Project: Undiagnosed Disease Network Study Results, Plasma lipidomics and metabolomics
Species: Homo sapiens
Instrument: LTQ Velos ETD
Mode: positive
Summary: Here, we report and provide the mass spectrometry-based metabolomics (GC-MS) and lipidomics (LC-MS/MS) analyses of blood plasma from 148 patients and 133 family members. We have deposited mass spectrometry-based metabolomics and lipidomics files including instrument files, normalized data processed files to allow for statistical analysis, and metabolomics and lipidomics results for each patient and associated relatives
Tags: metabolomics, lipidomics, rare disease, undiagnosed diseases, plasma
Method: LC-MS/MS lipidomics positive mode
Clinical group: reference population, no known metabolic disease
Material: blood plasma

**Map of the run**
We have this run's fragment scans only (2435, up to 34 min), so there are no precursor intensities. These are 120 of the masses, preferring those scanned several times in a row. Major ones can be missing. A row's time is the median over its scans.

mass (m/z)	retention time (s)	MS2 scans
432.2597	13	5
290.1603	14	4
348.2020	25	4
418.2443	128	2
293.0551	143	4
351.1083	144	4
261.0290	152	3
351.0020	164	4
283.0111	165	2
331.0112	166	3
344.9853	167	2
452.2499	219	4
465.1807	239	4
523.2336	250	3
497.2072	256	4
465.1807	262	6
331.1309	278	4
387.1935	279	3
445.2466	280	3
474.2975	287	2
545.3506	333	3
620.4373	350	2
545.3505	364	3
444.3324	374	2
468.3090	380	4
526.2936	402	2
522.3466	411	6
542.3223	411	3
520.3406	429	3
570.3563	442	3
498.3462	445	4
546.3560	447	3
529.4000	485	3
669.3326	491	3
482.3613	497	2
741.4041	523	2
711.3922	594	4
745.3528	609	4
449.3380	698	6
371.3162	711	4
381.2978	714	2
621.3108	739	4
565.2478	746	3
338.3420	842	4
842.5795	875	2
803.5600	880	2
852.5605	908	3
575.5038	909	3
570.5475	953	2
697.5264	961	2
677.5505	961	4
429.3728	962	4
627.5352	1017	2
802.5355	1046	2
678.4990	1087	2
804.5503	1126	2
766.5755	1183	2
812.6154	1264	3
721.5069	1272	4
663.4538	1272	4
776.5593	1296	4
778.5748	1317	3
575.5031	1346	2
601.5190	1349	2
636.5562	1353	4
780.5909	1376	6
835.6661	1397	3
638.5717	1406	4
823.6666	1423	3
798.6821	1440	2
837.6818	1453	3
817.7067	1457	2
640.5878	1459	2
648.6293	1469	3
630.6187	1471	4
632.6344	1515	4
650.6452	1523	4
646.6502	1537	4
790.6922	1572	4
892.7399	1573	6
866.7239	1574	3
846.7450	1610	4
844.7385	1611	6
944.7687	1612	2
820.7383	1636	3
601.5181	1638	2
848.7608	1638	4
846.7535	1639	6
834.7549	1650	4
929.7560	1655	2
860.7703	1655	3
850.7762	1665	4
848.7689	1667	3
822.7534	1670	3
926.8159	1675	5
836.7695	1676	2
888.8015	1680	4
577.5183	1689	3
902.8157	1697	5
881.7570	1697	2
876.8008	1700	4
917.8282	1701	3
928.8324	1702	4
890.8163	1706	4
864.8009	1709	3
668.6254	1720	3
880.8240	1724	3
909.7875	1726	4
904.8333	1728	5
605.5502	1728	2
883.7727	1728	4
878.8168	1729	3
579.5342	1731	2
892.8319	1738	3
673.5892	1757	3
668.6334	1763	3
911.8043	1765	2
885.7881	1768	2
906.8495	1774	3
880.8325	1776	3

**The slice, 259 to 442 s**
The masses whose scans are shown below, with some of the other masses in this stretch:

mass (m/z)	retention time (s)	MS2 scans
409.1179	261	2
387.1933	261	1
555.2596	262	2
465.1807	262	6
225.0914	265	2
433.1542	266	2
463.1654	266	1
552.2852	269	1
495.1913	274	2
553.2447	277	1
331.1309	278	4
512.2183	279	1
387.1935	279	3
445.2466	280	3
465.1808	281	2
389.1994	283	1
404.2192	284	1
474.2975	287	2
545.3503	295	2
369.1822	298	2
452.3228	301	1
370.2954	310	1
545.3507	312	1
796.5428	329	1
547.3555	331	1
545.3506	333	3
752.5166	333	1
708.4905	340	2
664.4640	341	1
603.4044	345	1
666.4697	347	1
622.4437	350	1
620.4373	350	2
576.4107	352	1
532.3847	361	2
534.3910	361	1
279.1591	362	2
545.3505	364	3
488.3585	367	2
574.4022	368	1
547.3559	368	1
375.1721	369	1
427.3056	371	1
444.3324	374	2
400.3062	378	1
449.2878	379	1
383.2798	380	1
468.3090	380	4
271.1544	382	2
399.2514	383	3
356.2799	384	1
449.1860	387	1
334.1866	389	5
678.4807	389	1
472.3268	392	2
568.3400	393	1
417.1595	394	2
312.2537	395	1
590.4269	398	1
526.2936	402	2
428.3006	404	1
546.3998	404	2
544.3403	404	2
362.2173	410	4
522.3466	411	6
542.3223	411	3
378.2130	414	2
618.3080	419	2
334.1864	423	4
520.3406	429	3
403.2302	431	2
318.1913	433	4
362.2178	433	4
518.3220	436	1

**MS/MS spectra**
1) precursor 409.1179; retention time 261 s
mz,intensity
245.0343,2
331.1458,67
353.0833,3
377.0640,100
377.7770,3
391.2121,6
Reads as metal adduct ion. This scan alone may not settle the call.

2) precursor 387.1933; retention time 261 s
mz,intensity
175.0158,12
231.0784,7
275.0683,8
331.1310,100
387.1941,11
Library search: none. Tentative formulas, best first: C19H32O6P+ 0.57; C24H28NaO3+ 0.09. Losses from the precursor: C4H8 to 331.1310.

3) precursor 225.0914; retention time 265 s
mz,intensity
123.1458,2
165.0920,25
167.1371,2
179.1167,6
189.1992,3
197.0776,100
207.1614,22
Ion formula C15H13O2+; adduct and structure open. This scan alone may not settle the call. Much of the strong signal is not assigned to this ion.

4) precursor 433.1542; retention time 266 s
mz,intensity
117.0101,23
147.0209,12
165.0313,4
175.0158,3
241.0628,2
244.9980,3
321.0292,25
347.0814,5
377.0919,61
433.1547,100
Ion formula probably C19H31O7P2+.
Candidates for C19H30O7P2 [M+H]+, with the chance of each:
  CC(C)(C)c1ccc(OP2(=O)OCC3(COP(=O)(O)C3)CO2)c(C(C)(C)C)c1 (in silico), p=0.16
  not listed, p=0.84

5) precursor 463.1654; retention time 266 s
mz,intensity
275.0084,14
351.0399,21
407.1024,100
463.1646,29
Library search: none. Tentative formulas, best first: C29H23N2O4+ 0.48. Losses from the precursor: C4H8 to 407.1024.

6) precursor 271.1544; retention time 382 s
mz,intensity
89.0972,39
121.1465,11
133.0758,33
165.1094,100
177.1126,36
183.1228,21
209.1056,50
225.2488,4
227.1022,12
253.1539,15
Ion formula C14H23O5+; adduct and structure open. This scan alone may not settle the call. Much of the strong signal is not assigned to this ion.

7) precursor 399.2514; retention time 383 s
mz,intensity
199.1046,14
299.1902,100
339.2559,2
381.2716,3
Ion formula C18H40O7P+; adduct and structure open. This scan alone may not settle the call. Much of the strong signal is not assigned to this ion.

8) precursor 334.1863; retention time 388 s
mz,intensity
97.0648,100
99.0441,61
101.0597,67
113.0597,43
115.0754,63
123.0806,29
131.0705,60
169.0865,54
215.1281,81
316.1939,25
Likely formula C15H24O7 ([M+NH4]+, ion C15H28NO7+). This scan alone may not settle the call.

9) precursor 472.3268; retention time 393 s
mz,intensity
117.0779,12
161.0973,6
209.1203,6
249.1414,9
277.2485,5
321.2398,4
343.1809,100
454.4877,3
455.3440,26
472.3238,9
Ion formula C25H46NO7+; adduct and structure open. This scan alone may not settle the call. Much of the strong signal is not assigned to this ion.

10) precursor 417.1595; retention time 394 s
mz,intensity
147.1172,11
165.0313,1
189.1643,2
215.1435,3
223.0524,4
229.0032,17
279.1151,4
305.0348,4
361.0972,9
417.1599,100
[M+H]+ of C19H30O6P2; a weak lead is CC(C)(C)c1ccc(OP2OCC3(COP(O)OC3)CO2)c(C(C)(C)C)c1 or something close to it.
Candidates for C19H30O6P2 [M+H]+, with the chance of each:
  CC(C)(C)c1ccc(OP2OCC3(COP(O)OC3)CO2)c(C(C)(C)C)c1, p=0.35
  not listed, p=0.65

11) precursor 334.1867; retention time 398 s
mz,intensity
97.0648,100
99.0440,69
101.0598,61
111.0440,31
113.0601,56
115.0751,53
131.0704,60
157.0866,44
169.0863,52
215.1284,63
Ion formula probably C15H28NO7+. The call may need more than this one scan.

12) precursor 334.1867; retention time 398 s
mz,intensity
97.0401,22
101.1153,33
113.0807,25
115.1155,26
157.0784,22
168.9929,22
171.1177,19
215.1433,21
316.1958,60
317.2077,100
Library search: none. No confident formula. Small ions: 97.0401 C4H5N2O+.

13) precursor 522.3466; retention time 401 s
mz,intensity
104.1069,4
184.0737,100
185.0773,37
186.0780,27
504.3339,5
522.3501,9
Tentatively the lipid LPC 18:2 (C26H50NO7P, [M+H]+). What was isolated is the M+2 isotope of that ion.

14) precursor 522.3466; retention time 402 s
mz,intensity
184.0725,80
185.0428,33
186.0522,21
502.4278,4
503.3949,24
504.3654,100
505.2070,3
Ion formula C26H51NO7P+; adduct and structure open. What was isolated is the M+2 isotope of that ion.

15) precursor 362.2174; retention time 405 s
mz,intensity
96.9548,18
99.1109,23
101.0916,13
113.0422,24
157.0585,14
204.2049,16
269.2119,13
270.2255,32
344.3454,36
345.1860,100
Ion formula C17H32NO7+; adduct and structure open. This scan alone may not settle the call.

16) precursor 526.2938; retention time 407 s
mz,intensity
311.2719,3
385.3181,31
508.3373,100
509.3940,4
Ion formula probably C30H36N7O2+. This scan alone may not settle the call. Much of the strong signal is not assigned to this ion.

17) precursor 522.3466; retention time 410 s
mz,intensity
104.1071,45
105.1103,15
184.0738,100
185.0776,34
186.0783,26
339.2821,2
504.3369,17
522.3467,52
Probably LPC 18:2, C26H50NO7P, as [M+H]+. What was isolated is the M+2 isotope of that ion.

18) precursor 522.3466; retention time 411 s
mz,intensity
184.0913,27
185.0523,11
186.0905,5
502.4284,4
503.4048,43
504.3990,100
Ion formula C26H51NO7P+; adduct and structure open. What was isolated is the M+2 isotope of that ion.

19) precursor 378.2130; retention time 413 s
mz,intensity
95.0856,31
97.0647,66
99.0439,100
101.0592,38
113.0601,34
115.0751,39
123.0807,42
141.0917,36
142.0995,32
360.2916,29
Ion formula probably C17H32NO8+. This scan alone may not settle the call.

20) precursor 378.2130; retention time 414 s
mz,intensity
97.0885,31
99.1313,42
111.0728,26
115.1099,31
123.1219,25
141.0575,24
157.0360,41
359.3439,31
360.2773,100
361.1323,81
Ion formula probably C17H32NO8+. This scan alone may not settle the call.

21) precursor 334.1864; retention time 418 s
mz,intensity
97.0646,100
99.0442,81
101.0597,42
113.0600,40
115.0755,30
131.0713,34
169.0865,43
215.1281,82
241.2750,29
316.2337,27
Likely formula C15H24O7 ([M+NH4]+, ion C15H28NO7+). This scan alone may not settle the call.

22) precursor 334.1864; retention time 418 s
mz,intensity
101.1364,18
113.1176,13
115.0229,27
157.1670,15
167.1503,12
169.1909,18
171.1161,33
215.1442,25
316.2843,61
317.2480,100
Ion formula C15H28NO7+; adduct and structure open. This scan alone may not settle the call.

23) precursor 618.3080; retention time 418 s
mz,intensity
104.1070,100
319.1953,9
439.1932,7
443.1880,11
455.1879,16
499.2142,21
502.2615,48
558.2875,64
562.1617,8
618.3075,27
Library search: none. No confident formula. Losses from the precursor: C2H4O2 to 558.2875. Small ions: 104.1070 C5H14NO+. Commonly read as 104.1070 (choline), though other structures fit.

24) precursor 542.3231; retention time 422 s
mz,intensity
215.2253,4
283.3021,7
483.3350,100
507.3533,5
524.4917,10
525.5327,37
Ion formula C26H50NNaO7P+; adduct and structure open. This scan alone may not settle the call.

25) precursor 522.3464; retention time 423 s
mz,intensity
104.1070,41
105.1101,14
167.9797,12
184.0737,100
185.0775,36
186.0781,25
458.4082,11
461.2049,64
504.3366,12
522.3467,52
Ion formula probably C26H51NO7P+. What was isolated is the M+2 isotope of that ion.

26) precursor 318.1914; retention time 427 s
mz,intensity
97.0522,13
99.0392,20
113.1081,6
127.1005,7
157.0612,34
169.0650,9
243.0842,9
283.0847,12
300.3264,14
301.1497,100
Ion formula C15H28NO6+; adduct and structure open. This scan alone may not settle the call.

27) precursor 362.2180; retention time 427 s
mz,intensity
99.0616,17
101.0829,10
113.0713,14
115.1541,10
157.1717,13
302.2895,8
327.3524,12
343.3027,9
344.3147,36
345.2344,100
Ion formula C17H32NO7+; adduct and structure open. This scan alone may not settle the call.

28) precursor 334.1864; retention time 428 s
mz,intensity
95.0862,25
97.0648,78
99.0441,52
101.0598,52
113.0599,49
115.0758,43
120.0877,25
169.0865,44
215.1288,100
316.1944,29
Ion formula probably C15H28NO7+. This scan alone may not settle the call.

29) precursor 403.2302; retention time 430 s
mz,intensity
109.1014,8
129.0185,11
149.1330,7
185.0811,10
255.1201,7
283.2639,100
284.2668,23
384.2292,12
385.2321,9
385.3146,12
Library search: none. Tentative formulas, best first: C24H35O3S+ 0.12. Small ions: 149.1330 C11H17+, 129.0185 C5H5O4+, 109.1014 C8H13+.

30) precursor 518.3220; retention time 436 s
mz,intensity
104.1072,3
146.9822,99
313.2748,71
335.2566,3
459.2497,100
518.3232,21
Tentatively the lipid LPC 16:0 (C24H50NO7P, [M+Na]+).

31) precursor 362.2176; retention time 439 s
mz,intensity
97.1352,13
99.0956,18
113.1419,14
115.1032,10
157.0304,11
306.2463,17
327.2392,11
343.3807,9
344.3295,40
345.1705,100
Ion formula C17H32NO7+; adduct and structure open. This scan alone may not settle the call.

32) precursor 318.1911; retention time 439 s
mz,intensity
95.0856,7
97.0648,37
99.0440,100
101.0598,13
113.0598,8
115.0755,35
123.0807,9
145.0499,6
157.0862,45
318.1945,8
Likely formula C15H24O6 ([M+NH4]+, ion C15H28NO6+).
Candidates for C15H24O6 [M+NH4]+, with the chance of each:
  CC=COC1C(C2COC(C)(C)O2)OC2OC(C)(C)OC21, p=0.11
  not listed, p=0.89

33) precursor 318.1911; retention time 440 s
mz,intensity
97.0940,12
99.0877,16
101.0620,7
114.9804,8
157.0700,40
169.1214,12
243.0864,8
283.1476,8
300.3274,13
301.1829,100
Ion formula C15H28NO6+; adduct and structure open. This scan alone may not settle the call. Much of the strong signal is not assigned to this ion.

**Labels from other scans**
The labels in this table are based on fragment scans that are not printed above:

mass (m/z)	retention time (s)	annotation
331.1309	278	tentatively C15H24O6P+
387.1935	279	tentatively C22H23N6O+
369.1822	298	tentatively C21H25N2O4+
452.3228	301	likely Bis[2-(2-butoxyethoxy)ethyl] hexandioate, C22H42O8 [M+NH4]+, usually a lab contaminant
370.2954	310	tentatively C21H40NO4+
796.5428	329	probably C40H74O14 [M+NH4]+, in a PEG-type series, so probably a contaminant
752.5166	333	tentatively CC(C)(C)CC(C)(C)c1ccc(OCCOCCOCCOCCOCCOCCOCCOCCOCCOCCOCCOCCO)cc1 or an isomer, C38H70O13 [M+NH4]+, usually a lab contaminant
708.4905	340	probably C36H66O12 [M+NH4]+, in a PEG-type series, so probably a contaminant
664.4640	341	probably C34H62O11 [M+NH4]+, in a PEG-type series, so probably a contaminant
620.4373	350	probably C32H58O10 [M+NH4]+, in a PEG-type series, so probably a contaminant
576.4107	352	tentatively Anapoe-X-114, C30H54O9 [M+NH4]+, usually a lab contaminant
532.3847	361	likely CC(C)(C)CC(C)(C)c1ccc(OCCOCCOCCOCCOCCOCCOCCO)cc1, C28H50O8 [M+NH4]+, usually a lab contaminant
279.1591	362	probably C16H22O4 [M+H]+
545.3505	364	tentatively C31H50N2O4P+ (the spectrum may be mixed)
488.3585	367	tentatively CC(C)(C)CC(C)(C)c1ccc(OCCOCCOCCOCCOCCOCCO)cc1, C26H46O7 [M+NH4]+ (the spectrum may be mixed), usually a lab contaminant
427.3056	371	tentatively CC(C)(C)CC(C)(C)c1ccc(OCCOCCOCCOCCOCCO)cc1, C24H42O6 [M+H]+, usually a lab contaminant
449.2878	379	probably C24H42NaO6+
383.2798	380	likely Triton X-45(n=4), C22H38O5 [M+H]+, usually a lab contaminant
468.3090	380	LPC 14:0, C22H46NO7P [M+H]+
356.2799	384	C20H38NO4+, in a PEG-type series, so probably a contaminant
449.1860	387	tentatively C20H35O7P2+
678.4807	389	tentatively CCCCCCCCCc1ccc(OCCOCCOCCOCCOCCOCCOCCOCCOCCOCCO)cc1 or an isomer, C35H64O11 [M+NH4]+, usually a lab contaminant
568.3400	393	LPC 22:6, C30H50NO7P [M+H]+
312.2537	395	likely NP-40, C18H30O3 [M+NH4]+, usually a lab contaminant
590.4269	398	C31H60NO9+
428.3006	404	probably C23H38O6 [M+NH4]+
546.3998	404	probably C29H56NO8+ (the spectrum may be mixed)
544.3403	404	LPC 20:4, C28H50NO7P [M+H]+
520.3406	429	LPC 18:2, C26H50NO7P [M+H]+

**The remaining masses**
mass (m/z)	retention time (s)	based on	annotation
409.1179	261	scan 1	probably a metal adduct ion
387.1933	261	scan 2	unknown
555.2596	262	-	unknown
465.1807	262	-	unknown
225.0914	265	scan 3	probably C15H13O2+ (the spectrum may be mixed)
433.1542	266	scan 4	tentatively C19H31O7P2+
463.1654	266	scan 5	unknown
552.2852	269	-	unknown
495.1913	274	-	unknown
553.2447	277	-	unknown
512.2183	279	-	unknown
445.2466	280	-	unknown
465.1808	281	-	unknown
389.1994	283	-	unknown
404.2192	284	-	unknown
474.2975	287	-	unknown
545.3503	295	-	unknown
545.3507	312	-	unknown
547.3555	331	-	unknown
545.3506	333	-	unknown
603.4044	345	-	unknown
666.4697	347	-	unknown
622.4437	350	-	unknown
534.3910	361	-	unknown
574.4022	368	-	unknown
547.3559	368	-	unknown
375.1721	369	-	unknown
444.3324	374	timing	probably [M+NH4]+ of the molecule that gives 427.3056 (tentatively CC(C)(C)CC(C)(C)c1ccc(OCCOCCOCCOCCOCCO)cc1), usually a lab contaminant
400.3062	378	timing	probably [M+NH4]+ of the molecule that gives 383.2798 (likely Triton X-45(n=4)), usually a lab contaminant
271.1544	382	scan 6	probably C14H23O5+ (the spectrum may be mixed)
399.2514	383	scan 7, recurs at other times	probably C18H40O7P+ (the spectrum may be mixed) (perhaps background, or a peak's tail)
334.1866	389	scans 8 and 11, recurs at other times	probably C15H24O7 [M+NH4]+ (perhaps background, or a peak's tail)
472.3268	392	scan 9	probably C25H46NO7+ (the spectrum may be mixed)
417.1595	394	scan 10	tentatively CC(C)(C)c1ccc(OP2OCC3(COP(O)OC3)CO2)c(C(C)(C)C)c1 or an isomer, C19H30O6P2 [M+H]+, usually a lab contaminant
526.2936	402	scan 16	tentatively C30H36N7O2+ (the spectrum may be mixed)
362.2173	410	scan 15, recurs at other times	probably C17H32NO7+ (perhaps background, or a peak's tail)
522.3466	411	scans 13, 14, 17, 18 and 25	perhaps an isotope peak of C26H51NO7P+
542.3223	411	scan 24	probably C26H50NNaO7P+
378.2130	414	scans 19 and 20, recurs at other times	tentatively C17H32NO8+ (perhaps background, or a peak's tail)
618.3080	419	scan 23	unknown
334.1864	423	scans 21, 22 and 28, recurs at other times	probably C15H24O7 [M+NH4]+ (perhaps background, or a peak's tail)
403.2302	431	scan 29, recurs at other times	unknown (perhaps background, or a peak's tail)
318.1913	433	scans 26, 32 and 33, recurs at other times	probably C15H24O6 [M+NH4]+ (perhaps background, or a peak's tail)
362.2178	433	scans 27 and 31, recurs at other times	probably C17H32NO7+ (perhaps background, or a peak's tail)
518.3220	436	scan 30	tentatively LPC 16:0, C24H50NO7P [M+Na]+

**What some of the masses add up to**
- At 371 s, 2 masses probably come from one molecule, tentatively CC(C)(C)CC(C)(C)c1ccc(OCCOCCOCCOCCOCCO)cc1 (C24H42O6), usually a lab contaminant: 427.3056 [M+H]+ and 444.3324 [M+NH4]+.
- At 380 s, 2 masses probably come from one molecule, likely Triton X-45(n=4) (C22H38O5), usually a lab contaminant: 383.2798 [M+H]+ and 400.3062 [M+NH4]+.